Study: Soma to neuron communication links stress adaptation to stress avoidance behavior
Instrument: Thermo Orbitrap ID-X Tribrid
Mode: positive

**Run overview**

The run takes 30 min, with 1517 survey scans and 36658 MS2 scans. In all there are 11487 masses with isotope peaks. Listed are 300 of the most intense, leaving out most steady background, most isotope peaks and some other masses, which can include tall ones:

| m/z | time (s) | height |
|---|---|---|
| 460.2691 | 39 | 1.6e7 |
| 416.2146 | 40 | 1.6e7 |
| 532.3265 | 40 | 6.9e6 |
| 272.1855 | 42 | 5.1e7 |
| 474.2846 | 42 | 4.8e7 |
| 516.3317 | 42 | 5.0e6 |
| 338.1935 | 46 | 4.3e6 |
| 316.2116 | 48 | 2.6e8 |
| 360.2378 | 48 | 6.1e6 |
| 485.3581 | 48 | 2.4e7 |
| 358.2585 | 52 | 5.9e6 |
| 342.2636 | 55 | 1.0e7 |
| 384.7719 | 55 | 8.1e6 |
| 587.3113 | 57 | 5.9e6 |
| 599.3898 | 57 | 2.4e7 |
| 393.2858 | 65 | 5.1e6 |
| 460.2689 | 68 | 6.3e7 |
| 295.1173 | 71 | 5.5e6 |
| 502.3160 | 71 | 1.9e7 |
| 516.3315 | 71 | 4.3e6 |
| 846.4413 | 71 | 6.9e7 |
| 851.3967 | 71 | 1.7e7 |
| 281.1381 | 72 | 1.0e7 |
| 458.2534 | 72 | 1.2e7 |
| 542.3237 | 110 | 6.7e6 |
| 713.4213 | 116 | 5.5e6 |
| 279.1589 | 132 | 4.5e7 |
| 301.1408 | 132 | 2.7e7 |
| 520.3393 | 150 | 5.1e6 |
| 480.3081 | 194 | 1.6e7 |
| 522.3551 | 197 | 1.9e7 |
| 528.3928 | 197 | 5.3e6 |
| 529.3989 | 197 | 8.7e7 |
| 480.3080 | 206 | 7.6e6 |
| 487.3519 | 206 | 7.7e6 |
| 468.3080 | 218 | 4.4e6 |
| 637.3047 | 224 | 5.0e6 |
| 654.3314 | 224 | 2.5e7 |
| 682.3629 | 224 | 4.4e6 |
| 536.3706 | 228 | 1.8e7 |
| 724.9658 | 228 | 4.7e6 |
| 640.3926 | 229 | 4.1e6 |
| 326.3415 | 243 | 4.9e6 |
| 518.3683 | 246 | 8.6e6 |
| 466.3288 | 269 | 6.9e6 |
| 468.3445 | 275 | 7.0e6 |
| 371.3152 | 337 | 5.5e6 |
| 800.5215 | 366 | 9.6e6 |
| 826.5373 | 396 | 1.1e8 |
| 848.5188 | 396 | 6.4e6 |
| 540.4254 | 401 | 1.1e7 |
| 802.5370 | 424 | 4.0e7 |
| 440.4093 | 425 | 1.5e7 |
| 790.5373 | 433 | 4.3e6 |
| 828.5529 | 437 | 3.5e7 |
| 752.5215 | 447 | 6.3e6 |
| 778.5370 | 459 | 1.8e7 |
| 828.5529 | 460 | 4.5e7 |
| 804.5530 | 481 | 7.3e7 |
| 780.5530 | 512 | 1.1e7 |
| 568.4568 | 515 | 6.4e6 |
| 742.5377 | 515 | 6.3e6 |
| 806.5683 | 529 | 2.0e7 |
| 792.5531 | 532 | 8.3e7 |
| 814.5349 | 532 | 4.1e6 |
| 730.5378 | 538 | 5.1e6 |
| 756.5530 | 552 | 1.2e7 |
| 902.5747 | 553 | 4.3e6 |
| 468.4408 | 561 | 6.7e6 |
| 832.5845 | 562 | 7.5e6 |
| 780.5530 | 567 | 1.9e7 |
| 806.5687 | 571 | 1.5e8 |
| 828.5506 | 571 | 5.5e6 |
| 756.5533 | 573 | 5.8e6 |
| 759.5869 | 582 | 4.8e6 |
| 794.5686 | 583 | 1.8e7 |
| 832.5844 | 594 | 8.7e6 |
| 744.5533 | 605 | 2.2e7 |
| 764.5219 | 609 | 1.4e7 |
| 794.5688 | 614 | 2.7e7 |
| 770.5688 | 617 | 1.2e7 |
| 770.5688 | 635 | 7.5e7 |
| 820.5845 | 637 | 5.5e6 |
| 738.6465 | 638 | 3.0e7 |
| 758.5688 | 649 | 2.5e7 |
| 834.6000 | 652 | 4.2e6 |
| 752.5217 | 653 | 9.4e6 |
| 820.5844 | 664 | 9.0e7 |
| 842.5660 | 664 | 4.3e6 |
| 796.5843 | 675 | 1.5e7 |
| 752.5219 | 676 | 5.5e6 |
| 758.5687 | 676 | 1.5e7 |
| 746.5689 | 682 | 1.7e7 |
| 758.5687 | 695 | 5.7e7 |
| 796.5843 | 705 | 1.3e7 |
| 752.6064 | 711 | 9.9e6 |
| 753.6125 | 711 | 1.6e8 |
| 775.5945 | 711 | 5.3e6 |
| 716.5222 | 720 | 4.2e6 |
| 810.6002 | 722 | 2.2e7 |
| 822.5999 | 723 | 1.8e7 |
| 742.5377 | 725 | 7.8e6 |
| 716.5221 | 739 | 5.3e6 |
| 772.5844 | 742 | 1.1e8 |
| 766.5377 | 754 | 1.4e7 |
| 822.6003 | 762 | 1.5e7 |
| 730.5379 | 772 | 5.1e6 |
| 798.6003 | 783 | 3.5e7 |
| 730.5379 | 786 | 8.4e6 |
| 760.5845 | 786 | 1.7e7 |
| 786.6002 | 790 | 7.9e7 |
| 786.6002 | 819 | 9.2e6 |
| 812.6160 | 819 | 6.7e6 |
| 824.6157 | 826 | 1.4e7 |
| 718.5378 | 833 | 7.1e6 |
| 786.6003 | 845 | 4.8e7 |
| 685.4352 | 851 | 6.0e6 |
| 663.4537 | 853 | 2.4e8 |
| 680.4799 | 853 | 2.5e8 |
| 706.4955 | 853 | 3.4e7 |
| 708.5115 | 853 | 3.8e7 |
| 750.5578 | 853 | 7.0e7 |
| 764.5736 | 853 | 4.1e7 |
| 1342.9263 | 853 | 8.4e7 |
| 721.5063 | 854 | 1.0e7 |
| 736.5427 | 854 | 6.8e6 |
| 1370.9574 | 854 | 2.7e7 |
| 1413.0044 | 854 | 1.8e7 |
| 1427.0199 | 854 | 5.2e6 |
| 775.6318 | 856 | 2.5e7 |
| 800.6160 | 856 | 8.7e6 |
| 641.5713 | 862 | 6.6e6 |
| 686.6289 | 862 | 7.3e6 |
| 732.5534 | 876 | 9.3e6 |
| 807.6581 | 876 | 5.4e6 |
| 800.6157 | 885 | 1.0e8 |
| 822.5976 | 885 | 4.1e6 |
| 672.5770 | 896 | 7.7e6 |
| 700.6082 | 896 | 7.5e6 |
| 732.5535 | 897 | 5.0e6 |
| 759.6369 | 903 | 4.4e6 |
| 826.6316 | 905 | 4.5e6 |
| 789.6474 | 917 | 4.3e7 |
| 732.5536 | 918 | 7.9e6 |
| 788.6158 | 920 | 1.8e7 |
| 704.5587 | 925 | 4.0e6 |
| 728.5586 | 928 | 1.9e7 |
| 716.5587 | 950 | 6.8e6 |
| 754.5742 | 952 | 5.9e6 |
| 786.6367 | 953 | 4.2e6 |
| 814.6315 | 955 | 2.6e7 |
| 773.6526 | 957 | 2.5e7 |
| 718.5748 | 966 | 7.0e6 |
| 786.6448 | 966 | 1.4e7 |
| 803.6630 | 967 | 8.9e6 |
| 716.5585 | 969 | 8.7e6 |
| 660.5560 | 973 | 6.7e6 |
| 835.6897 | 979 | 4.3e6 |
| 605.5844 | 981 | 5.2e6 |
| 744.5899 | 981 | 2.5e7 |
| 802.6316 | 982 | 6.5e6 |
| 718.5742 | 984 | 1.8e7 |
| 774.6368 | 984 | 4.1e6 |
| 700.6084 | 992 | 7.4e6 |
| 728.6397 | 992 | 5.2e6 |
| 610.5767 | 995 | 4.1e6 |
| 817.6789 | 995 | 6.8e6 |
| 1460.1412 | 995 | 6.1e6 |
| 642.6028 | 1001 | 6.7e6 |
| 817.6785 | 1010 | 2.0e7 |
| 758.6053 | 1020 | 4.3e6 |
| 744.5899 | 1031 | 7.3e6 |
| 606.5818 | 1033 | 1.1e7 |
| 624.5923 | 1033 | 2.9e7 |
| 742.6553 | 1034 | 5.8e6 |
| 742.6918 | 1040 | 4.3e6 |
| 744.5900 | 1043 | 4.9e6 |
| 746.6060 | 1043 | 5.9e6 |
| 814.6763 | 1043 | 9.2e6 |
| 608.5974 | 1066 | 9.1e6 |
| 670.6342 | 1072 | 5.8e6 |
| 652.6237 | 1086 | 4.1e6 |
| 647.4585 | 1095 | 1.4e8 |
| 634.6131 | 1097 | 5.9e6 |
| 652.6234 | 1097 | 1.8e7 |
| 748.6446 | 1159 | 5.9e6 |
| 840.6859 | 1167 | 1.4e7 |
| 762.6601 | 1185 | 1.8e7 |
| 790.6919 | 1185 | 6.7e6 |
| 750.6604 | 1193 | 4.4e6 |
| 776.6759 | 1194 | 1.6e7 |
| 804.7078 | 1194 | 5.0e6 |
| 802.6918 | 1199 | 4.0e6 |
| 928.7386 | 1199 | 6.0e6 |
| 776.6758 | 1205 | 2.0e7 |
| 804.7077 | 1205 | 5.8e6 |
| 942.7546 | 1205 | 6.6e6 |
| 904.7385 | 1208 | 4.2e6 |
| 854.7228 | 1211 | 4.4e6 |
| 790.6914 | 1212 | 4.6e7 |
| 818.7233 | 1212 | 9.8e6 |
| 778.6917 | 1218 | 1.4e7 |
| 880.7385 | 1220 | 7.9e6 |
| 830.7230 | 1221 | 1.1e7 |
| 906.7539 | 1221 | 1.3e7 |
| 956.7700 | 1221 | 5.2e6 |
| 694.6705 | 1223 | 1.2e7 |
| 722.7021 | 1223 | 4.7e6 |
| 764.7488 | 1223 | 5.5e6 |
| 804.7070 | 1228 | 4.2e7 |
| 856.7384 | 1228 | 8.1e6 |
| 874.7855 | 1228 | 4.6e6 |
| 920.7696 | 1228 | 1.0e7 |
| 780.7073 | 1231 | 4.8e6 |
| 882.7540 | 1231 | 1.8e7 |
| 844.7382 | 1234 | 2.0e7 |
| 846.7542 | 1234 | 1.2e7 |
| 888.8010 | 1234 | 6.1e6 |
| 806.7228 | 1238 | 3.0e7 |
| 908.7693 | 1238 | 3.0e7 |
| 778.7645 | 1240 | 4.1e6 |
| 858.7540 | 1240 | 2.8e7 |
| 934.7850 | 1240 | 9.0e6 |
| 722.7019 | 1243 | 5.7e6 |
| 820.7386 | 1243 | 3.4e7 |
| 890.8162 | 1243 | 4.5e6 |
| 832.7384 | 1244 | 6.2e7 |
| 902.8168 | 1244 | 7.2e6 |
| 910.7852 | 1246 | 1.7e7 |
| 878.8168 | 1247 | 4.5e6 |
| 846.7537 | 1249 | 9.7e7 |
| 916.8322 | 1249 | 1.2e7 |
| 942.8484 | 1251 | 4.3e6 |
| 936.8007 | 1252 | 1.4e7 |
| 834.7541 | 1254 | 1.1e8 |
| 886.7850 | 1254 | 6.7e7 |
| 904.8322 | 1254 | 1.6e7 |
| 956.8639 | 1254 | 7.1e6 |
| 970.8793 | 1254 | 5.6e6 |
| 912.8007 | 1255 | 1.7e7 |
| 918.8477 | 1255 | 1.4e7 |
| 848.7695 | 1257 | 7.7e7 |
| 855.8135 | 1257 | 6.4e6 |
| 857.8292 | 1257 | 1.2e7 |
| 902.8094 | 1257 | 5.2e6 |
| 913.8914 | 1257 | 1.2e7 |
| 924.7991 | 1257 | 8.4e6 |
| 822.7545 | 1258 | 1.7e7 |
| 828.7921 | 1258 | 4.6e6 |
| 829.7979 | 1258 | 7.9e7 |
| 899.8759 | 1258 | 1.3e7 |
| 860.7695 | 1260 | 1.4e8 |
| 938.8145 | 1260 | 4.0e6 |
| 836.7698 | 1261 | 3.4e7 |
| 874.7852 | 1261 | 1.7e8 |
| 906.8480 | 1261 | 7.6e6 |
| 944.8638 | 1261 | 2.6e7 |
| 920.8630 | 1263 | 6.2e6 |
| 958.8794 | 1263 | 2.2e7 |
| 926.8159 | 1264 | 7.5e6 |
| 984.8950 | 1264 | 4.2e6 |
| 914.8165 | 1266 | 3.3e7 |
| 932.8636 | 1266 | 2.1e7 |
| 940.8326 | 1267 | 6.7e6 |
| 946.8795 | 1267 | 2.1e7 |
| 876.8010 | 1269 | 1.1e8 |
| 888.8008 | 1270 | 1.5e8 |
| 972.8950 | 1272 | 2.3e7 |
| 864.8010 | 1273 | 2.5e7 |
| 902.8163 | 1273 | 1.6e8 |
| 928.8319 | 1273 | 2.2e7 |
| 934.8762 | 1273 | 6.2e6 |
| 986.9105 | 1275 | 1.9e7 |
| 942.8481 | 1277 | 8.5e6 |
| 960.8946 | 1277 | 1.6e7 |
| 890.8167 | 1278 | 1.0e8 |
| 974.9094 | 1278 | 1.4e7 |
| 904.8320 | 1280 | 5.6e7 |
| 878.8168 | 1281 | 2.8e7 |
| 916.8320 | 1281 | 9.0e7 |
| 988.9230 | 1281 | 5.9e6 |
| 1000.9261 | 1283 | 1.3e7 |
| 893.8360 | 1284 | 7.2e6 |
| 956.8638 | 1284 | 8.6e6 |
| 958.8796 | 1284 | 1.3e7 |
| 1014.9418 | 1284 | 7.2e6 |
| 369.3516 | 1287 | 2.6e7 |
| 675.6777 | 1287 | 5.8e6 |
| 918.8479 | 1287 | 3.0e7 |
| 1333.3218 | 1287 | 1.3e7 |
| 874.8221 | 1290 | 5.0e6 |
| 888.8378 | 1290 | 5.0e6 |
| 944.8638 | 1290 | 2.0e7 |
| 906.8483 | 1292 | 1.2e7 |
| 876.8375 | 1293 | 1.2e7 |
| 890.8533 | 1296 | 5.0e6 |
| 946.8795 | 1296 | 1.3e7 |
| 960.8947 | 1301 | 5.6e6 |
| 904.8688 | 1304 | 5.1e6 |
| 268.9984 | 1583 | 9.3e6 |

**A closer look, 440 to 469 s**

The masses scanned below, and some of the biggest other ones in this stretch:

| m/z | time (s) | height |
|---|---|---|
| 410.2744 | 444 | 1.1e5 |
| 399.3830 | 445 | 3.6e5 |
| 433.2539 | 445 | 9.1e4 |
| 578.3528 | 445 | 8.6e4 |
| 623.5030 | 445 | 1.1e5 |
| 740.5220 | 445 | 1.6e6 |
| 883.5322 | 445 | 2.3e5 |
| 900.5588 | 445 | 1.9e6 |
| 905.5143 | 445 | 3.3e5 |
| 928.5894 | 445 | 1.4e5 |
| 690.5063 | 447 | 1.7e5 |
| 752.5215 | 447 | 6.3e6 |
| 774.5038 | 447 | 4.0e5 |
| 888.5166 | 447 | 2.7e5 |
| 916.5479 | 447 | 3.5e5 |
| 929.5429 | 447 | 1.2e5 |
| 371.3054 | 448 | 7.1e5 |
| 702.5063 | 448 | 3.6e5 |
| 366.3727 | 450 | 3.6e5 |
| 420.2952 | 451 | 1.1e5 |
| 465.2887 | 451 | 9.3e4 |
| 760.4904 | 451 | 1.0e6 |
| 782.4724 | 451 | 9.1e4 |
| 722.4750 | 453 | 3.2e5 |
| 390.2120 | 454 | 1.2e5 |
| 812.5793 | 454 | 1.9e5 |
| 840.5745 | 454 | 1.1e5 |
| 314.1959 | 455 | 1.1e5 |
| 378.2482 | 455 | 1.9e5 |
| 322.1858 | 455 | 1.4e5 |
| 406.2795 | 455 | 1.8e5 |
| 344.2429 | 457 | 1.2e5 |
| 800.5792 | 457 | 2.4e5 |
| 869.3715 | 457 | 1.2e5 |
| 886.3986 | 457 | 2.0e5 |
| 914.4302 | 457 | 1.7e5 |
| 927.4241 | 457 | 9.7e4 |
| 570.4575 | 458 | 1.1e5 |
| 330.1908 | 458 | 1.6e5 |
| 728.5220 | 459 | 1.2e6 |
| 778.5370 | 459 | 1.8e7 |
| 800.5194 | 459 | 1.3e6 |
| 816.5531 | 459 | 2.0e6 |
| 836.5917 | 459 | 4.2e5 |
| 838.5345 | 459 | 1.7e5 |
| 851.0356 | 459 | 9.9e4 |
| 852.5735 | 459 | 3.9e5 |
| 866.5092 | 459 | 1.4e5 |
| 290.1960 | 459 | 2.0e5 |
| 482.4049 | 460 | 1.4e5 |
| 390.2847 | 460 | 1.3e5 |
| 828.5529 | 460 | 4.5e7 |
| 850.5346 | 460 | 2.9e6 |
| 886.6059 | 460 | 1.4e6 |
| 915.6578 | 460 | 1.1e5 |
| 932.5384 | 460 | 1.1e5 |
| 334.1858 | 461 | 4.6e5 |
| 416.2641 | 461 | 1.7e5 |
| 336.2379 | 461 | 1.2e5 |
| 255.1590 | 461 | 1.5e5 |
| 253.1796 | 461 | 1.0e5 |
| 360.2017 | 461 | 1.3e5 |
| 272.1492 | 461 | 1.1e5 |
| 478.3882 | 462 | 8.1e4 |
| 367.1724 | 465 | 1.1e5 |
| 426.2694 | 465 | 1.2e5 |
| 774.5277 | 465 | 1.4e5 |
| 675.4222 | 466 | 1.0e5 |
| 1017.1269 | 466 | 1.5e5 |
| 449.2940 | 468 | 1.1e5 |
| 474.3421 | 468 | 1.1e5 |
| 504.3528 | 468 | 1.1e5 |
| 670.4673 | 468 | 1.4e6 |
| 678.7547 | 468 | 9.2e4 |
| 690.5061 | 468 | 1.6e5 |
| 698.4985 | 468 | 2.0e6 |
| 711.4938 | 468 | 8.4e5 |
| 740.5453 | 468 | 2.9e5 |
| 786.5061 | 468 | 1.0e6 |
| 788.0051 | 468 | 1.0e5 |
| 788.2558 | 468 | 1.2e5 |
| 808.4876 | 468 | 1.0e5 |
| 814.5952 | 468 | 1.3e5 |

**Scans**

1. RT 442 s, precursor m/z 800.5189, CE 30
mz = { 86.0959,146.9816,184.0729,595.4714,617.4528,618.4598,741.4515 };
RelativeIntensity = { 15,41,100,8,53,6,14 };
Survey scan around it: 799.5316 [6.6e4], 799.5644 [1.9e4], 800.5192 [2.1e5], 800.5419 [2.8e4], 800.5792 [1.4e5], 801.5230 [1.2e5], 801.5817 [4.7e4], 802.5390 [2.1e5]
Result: The ion is C44H76NNaO8P+. Confidence 0.98.
Peaks:
m/z 618.4598 C35H66NNaO4P+ (C9H10O4 lost)
m/z 595.4714 C39H63O4+
m/z 146.9816 C2H5NaO4P+
m/z 86.0959 C5H12N+

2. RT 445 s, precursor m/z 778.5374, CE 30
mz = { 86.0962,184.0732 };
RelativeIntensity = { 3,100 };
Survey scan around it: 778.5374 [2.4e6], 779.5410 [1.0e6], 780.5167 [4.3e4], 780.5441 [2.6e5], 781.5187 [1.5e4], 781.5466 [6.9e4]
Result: C44H77NO8P+; most likely C44H76NO8P as [M+H]+. No structure assigned. Confidence 0.97. Class: Glycerophospholipids.
Peaks:
m/z 184.0732 C5H15NO4P+

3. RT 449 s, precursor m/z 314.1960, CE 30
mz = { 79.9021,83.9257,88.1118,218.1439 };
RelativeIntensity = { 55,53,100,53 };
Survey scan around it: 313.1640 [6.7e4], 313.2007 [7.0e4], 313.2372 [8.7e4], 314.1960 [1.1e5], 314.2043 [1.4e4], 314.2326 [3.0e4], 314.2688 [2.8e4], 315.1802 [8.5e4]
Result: Best ion formula, uncertain: C16H28NO5+. Another ion of the same compound would help confirm this. Some main peaks are unassigned, so the spectrum may be mixed.

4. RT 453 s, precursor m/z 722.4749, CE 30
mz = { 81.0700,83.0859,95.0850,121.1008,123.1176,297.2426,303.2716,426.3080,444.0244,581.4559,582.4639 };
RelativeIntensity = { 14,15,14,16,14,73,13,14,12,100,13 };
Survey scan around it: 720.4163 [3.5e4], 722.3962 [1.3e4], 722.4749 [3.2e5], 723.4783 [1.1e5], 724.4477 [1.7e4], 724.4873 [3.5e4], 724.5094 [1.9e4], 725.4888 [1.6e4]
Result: Fragments are those of a phosphatidylethanolamine. Mass fits PE 35:6, C40H68NO8P, as [M+H]+.
Peaks:
m/z 582.4639 C34H65NO4P+ (C6H4O4 lost)
m/z 581.4559 C38H61O4+ (C2H8NO4P lost)
m/z 297.2426 C18H33O3+
m/z 123.1176 C9H15+
m/z 121.1008 C9H13+
m/z 95.0850 C7H11+
m/z 83.0859 C6H11+
m/z 81.0700 C6H9+

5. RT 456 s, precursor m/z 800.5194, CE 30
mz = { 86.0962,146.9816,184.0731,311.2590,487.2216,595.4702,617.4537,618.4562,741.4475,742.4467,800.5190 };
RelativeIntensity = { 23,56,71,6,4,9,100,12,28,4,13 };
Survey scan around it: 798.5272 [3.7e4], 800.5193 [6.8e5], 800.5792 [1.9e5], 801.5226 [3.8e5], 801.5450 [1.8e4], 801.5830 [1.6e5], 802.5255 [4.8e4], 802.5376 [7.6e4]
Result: Comes out with scan 2, and together they fit one molecule, C44H76NO8P, as [M+H]+ there and [M+Na]+ here. The ion is then C44H76NNaO8P+.
Peaks:
m/z 800.5190 C44H76NNaO8P+ (precursor)
m/z 741.4475 C41H67NaO8P+ (C3H9N lost)
m/z 146.9816 C2H5NaO4P+
m/z 86.0962 C5H12N+

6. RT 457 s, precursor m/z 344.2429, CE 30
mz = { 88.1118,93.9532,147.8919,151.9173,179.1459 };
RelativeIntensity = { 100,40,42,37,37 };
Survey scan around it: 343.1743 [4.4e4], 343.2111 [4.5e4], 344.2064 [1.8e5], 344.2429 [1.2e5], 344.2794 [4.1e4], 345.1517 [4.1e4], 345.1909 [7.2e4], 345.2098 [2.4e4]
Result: Best ion formula, uncertain: C18H34NO5+. Some main peaks are unassigned, so the spectrum may be mixed. The spectrum may be mixed.

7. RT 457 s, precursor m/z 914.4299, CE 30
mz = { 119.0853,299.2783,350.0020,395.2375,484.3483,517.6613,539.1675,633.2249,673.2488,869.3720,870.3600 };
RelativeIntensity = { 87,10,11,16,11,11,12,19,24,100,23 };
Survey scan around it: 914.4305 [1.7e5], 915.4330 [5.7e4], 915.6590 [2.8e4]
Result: Losses from the precursor: C2H7N to 869.3720. By mass alone: 119.0853 C9H11+.

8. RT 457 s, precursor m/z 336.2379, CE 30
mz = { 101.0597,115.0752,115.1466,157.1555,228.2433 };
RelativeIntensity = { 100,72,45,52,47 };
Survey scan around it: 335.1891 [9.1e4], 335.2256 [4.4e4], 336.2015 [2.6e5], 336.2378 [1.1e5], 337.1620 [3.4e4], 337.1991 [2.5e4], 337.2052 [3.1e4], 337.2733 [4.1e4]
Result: Best ion formula, uncertain: C16H34NO6+. Confidence 0.72. The spectrum may be mixed.
Peaks:
m/z 115.0752 C6H11O2+
m/z 101.0597 C5H9O2+

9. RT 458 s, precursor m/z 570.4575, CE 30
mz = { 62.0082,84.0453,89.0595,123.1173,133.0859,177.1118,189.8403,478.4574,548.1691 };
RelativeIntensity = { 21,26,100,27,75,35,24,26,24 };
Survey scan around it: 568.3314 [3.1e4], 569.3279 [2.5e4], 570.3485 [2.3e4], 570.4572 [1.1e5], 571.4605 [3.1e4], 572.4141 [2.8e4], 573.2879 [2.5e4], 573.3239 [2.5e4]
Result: C29H64NO9+; most likely C29H60O9 as [M+NH4]+. No structure assigned. Confidence 0.86. Class: Organooxygen compounds. This scan alone may not settle the call.
Peaks:
m/z 177.1118 C8H17O4+
m/z 133.0859 C6H13O3+
m/z 123.1173 C9H15+
m/z 89.0595 C4H9O2+
Ranked candidates for C29H60O9 [M+NH4]+:
CCCCCCCCCCCCCOCCOCCOCCOCCOCCOCCOCCOCCO (0.29)
CC(C)CCCCCCCCCCOCCOCCOCCOCCOCCOCCOCCOCCO (0.04)
CCCCCCCCCCCCOCC(C)OCCOCCOCCOCCOCCOCCOCCO (0.03)
something else (0.64)

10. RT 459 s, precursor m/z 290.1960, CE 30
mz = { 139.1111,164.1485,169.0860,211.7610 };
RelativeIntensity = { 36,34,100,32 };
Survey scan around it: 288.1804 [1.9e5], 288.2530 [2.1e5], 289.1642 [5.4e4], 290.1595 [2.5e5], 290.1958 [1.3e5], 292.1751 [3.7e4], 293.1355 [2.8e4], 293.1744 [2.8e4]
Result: Best ion formula, uncertain: C14H28NO5+. This scan alone may not settle the call. Some main peaks are unassigned, so the spectrum may be mixed. The spectrum may be mixed.

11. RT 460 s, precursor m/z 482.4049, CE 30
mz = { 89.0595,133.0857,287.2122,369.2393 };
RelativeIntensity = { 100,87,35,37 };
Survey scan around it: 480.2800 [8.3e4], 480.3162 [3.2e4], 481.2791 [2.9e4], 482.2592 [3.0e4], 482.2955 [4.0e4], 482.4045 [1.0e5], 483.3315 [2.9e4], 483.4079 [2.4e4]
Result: C25H56NO7+; most likely C25H52O7 as [M+NH4]+. No structure assigned. Confidence 0.92. Class: Organooxygen compounds. This scan alone may not settle the call.

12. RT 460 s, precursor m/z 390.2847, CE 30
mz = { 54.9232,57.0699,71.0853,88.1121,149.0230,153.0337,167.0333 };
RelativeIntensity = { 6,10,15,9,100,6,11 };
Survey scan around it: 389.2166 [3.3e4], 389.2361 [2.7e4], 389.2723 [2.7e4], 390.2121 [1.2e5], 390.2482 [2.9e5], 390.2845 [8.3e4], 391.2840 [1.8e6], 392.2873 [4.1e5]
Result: Best ion formula, uncertain: C20H40NO6+. Another ion of the same compound would help confirm this. Confidence 0.73. The spectrum may be mixed.
Peaks:
m/z 167.0333 C8H7O4+
m/z 149.0230 C8H5O3+
m/z 88.1121 C5H14N+
m/z 71.0853 C5H11+
m/z 57.0699 C4H9+

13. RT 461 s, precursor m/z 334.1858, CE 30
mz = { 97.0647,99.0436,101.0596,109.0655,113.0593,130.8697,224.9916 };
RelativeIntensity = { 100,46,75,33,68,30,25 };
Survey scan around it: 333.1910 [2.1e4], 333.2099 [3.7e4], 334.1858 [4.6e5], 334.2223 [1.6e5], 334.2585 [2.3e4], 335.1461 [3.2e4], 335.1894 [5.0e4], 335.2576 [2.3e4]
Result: C15H28NO7+; most likely C15H24O7 as [M+NH4]+. No structure assigned. Confidence 0.76.
Peaks:
m/z 113.0593 C6H9O2+
m/z 109.0655 C7H9O+
m/z 101.0596 C5H9O2+
m/z 99.0436 C5H7O2+
m/z 97.0647 C6H9O+

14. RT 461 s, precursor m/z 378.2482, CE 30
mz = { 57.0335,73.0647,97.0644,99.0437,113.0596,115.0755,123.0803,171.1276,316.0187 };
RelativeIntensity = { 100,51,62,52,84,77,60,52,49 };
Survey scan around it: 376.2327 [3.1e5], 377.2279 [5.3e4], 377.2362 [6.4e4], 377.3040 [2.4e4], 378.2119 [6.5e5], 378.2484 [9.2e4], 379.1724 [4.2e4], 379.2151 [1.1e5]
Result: Best ion formula, uncertain: C18H36NO7+. Confidence 0.86. The spectrum may be mixed.
Peaks:
m/z 123.0803 C8H11O+
m/z 115.0755 C6H11O2+
m/z 113.0596 C6H9O2+
m/z 99.0437 C5H7O2+
m/z 97.0644 C6H9O+
m/z 73.0647 C4H9O+
m/z 57.0335 C3H5O+

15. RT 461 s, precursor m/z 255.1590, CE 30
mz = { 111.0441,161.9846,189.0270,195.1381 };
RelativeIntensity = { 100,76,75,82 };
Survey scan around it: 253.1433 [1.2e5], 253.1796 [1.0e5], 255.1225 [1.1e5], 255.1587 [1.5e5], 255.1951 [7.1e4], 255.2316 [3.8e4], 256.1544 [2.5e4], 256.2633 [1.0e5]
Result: Best ion formula, uncertain: C14H23O4+. Confidence 0.73. The spectrum may be mixed.
Peaks:
m/z 195.1381 C12H19O2+ (C2H4O2 lost)
m/z 111.0441 C6H7O2+ (C8H16O2 lost)

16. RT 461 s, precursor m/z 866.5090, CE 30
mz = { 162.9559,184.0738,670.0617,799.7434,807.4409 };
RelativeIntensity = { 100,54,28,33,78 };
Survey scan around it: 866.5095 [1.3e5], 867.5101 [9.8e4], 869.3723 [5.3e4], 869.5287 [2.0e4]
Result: Lipid PC 40:9 (C48H78NO8P, [M+K]+); chains and positions are not fixed. Another ion of the same compound would help confirm this. Confidence 0.91.
Peaks:
m/z 162.9559 C2H5KO4P+

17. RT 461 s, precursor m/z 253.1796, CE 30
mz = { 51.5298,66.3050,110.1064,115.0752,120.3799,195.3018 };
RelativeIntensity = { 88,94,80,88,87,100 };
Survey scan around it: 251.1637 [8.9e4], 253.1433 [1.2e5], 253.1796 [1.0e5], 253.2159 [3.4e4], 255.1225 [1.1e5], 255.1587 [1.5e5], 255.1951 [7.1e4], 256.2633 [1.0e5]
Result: Best ion formula, uncertain: C15H25O3+. This scan alone may not settle the call. Some main peaks are unassigned, so the spectrum may be mixed. The spectrum may be mixed.

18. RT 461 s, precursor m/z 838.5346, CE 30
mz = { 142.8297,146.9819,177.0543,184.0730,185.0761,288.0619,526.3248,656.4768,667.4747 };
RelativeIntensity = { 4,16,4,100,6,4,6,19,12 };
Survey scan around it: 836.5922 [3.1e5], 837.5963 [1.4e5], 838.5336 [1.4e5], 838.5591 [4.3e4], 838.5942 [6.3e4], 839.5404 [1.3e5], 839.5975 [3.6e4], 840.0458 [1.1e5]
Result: Best ion formula, uncertain: C44H82KNO9P+. Another ion of the same compound would help confirm this. Confidence 0.66.
Peaks:
m/z 656.4768 C35H72KNO5P+ (C9H10O4 lost)
m/z 177.0543 C10H9O3+

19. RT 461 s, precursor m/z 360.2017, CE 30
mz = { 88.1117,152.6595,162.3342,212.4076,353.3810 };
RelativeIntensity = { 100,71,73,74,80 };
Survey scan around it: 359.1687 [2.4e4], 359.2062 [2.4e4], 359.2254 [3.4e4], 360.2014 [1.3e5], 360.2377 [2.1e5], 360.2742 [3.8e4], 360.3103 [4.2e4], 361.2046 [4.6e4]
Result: Best ion formula, uncertain: C17H30NO7+. Another ion of the same compound would help confirm this. Some main peaks are unassigned, so the spectrum may be mixed. The spectrum may be mixed.

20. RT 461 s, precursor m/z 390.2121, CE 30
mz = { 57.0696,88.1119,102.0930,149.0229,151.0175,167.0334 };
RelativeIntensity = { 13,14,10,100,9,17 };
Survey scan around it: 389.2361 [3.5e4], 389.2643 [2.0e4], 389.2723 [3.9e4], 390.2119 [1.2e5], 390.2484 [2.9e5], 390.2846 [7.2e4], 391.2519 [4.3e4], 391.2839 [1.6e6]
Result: By mass alone: 88.1119 C5H14N+, 57.0696 C4H9+. The spectrum may be mixed.

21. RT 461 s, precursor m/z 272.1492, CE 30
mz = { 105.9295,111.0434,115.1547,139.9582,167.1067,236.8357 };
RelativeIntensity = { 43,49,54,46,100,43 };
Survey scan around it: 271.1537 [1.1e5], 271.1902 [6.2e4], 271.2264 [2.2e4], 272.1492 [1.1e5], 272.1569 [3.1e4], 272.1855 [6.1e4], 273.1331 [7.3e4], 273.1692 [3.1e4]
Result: Best ion formula, uncertain: C13H22NO5+. This scan alone may not settle the call. Some main peaks are unassigned, so the spectrum may be mixed.

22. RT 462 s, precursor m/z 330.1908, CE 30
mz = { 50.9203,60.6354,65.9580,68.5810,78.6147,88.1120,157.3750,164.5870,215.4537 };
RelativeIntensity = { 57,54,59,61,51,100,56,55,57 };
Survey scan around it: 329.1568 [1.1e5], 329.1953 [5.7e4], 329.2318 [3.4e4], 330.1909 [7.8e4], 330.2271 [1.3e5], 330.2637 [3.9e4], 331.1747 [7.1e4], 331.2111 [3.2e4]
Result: Best ion formula, uncertain: C16H28NO6+. This scan alone may not settle the call. Some main peaks are unassigned, so the spectrum may be mixed. The spectrum may be mixed.

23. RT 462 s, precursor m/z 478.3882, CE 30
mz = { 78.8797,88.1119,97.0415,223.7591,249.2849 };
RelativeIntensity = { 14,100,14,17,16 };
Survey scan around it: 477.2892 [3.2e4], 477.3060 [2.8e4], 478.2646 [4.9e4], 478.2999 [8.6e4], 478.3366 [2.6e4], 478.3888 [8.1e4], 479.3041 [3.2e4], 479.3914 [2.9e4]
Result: The ion is C29H52NO4+. Confidence 0.90. Class: Steroids and steroid derivatives. This scan alone may not settle the call. The spectrum may be mixed.
Peaks:
m/z 88.1119 C5H14N+

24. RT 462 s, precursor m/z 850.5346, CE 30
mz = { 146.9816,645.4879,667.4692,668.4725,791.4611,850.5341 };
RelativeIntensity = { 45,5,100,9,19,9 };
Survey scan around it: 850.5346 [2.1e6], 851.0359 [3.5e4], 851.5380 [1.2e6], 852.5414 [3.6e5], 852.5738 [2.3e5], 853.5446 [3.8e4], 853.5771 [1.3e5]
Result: Appears at about the same time as scan 16, and the two masses fit one molecule, C48H78NO8P, as [M+K]+ there and [M+Na]+ here. The ion is then C48H78NNaO8P+.
Peaks:
m/z 850.5341 C48H78NNaO8P+ (precursor)
m/z 791.4611 C45H69NaO8P+ (C3H9N lost)
m/z 645.4879 C43H65O4+
m/z 146.9816 C2H5NaO4P+

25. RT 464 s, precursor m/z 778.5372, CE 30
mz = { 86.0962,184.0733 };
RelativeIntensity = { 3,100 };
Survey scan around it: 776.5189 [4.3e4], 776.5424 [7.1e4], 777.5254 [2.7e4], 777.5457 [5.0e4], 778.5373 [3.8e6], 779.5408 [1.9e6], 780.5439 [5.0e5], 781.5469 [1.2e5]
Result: C44H77NO8P+; most likely C44H76NO8P as [M+H]+. No structure assigned. Confidence 0.97. Class: Glycerophospholipids.
Peaks:
m/z 184.0733 C5H15NO4P+

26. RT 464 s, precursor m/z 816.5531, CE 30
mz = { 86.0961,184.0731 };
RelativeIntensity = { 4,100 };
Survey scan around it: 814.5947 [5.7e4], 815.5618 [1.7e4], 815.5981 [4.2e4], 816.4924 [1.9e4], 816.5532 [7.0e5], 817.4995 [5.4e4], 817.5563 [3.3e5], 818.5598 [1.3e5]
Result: Best ion formula, uncertain: C47H79NO8P+.
Peaks:
m/z 184.0731 C5H15NO4P+
m/z 86.0961 C5H12N+

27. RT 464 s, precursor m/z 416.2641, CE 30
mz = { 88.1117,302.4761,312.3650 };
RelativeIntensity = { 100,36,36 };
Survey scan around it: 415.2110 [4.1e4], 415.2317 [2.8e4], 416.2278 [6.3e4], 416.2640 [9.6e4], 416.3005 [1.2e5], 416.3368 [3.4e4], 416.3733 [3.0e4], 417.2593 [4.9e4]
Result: Best ion formula, uncertain: C21H38NO7+. Another ion of the same compound would help confirm this. Confidence 0.66. The spectrum may be mixed.
Peaks:
m/z 88.1117 C5H14N+

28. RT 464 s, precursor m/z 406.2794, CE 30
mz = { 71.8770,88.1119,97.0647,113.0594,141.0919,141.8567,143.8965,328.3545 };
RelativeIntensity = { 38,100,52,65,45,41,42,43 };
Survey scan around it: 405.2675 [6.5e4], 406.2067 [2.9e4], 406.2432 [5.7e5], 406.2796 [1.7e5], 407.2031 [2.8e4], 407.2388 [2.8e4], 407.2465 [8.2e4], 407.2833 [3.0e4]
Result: Best ion formula, uncertain: C20H40NO7+. Another ion of the same compound would help confirm this. Confidence 0.54. The spectrum may be mixed.
Peaks:
m/z 113.0594 C6H9O2+
m/z 97.0647 C6H9O+
m/z 88.1119 C5H14N+

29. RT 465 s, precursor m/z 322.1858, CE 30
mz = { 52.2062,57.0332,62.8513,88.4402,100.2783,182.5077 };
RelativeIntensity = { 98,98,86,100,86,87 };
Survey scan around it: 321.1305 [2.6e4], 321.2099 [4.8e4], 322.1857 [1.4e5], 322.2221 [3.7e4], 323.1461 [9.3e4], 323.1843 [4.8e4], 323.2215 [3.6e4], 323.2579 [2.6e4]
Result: Best ion formula, uncertain: C14H28NO7+. This scan alone may not settle the call. Some main peaks are unassigned, so the spectrum may be mixed.

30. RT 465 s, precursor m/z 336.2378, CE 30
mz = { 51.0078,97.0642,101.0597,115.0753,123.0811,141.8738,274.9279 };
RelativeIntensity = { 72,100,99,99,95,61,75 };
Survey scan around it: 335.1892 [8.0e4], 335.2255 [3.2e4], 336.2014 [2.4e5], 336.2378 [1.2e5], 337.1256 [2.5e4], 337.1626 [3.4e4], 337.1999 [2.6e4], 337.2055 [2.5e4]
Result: Best ion formula, uncertain: C16H34NO6+. Confidence 0.84. The spectrum may be mixed.
Peaks:
m/z 123.0811 C8H11O+
m/z 115.0753 C6H11O2+
m/z 101.0597 C5H9O2+
m/z 97.0642 C6H9O+

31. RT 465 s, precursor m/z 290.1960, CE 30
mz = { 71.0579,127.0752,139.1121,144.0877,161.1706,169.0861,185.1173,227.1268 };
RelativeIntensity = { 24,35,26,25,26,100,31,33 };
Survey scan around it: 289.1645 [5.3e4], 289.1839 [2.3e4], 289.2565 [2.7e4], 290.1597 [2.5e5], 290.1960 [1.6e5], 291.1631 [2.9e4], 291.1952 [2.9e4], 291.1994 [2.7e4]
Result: C14H28NO5+; most likely C14H24O5 as [M+NH4]+. No structure assigned. The spectrum may be mixed.

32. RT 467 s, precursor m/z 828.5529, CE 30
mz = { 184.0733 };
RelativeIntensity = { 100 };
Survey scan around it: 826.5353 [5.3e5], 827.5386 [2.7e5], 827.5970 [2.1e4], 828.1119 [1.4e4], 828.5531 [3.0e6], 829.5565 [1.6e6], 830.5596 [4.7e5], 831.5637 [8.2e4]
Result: Elutes with scan 16, and together they fit one molecule, C48H78NO8P, as [M+K]+ there and [M+H]+ here. So this ion is probably C48H79NO8P+.
Peaks:
m/z 184.0733 C5H15NO4P+

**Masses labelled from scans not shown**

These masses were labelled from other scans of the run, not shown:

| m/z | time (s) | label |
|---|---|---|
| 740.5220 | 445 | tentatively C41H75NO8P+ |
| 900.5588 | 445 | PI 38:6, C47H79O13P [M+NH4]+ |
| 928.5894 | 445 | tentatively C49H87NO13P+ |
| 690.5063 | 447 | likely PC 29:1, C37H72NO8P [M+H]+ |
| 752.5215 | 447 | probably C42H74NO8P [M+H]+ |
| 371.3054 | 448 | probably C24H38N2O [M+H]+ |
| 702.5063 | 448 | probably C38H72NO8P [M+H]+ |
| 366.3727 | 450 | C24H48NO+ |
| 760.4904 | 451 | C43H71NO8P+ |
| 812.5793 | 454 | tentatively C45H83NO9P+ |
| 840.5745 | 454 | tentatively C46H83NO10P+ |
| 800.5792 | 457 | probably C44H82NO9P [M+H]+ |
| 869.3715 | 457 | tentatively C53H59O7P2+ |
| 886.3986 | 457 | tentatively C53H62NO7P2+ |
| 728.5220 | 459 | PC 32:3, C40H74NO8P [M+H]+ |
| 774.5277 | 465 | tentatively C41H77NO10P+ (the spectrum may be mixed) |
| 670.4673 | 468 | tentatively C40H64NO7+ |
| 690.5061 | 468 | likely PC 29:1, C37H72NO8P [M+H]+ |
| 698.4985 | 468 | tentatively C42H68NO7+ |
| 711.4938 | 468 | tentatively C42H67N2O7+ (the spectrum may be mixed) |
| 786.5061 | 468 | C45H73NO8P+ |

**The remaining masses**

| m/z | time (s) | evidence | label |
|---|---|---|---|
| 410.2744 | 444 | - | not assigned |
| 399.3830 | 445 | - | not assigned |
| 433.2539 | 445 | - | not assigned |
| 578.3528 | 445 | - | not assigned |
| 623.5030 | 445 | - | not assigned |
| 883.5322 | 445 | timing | probably [M+H]+ of the molecule that gives 900.5588 (PI 38:6) |
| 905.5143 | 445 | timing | probably [M+Na]+ of the molecule that gives 900.5588 (PI 38:6) |
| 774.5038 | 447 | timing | probably [M+Na]+ of the molecule that gives 752.5215 (C42H74NO8P) |
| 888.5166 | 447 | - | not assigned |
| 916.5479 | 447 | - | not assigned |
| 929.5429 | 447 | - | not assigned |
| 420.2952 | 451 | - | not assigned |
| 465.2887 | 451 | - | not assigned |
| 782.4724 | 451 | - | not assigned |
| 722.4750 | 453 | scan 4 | PE 35:6, C40H68NO8P [M+H]+ |
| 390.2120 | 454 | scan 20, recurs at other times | not assigned (perhaps background, or a peak's tail) |
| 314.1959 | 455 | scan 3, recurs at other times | tentatively C16H28NO5+ (the spectrum may be mixed) (perhaps background, or a peak's tail) |
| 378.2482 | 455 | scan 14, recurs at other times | tentatively C18H36NO7+ (the spectrum may be mixed) (perhaps background, or a peak's tail) |
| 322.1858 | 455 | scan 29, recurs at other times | tentatively C14H28NO7+ (the spectrum may be mixed) (perhaps background, or a peak's tail) |
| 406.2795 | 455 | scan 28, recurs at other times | tentatively C20H40NO7+ (the spectrum may be mixed) (perhaps background, or a peak's tail) |
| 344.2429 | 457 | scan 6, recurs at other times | tentatively C18H34NO5+ (the spectrum may be mixed) (perhaps background, or a peak's tail) |
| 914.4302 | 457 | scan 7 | not assigned |
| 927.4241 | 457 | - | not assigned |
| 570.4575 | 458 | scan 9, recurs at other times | probably C29H60O9 [M+NH4]+ (perhaps background, or a peak's tail) |
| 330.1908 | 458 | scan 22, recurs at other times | tentatively C16H28NO6+ (the spectrum may be mixed) (perhaps background, or a peak's tail) |
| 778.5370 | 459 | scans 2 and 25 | probably C44H76NO8P [M+H]+ |
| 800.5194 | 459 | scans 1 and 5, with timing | probably [M+Na]+ of the molecule that gives 778.5370 (C44H76NO8P) |
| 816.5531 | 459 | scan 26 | tentatively C47H79NO8P+ |
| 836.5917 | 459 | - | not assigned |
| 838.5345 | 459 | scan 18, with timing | probably [M+K]+ of the molecule that gives 800.5792 (C44H82NO9P) |
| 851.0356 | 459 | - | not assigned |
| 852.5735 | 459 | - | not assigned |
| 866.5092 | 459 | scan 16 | likely PC 40:9, C48H78NO8P [M+K]+ |
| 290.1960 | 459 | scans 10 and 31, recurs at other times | probably C14H24O5 [M+NH4]+ (the spectrum may be mixed) (perhaps background, or a peak's tail) |
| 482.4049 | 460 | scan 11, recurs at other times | probably C25H52O7 [M+NH4]+ (perhaps background, or a peak's tail) |
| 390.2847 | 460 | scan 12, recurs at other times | tentatively C20H40NO6+ (the spectrum may be mixed) (perhaps background, or a peak's tail) |
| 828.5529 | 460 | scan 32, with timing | probably [M+H]+ of the molecule that gives 866.5092 (likely PC 40:9) |
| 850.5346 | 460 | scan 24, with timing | probably [M+Na]+ of the molecule that gives 866.5092 (likely PC 40:9) |
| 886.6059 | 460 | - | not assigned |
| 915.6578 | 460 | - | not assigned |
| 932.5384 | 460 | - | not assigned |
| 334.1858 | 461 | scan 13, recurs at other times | probably C15H24O7 [M+NH4]+ (perhaps background, or a peak's tail) |
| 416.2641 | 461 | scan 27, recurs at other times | tentatively C21H38NO7+ (the spectrum may be mixed) (perhaps background, or a peak's tail) |
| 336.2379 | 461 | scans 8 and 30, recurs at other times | tentatively C16H34NO6+ (the spectrum may be mixed) (perhaps background, or a peak's tail) |
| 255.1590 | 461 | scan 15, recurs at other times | tentatively C14H23O4+ (the spectrum may be mixed) (perhaps background, or a peak's tail) |
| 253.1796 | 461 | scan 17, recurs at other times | tentatively C15H25O3+ (the spectrum may be mixed) (perhaps background, or a peak's tail) |
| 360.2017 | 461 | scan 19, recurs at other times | tentatively C17H30NO7+ (the spectrum may be mixed) (perhaps background, or a peak's tail) |
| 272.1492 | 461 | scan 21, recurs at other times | tentatively C13H22NO5+ (the spectrum may be mixed) (perhaps background, or a peak's tail) |
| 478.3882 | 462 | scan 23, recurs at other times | probably C29H52NO4+ (the spectrum may be mixed) (perhaps background, or a peak's tail) |
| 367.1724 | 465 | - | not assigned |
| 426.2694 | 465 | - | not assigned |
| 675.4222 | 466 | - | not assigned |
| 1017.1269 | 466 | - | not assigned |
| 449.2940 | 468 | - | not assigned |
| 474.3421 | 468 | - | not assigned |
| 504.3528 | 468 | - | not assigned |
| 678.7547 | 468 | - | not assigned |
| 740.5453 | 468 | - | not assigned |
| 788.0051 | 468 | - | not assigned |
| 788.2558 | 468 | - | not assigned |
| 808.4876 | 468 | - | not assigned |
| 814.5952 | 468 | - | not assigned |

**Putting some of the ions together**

- At 445 s, 3 masses probably come from one molecule, PI 38:6 (C47H79O13P): 900.5588 [M+NH4]+, 883.5322 [M+H]+ and 905.5143 [M+Na]+.
- At 447 s, 2 masses probably come from one molecule, C42H74NO8P: 752.5215 [M+H]+ and 774.5038 [M+Na]+.
- At 457 s, 2 masses probably come from one molecule, C44H82NO9P: 800.5792 [M+H]+ and 838.5345 [M+K]+.
- At 459 s, 3 masses probably come from one molecule, likely PC 40:9 (C48H78NO8P): 866.5092 [M+K]+, 828.5529 [M+H]+ and 850.5346 [M+Na]+.
- At 459 s, 2 masses probably come from one molecule, C44H76NO8P: 778.5370 [M+H]+ and 800.5194 [M+Na]+.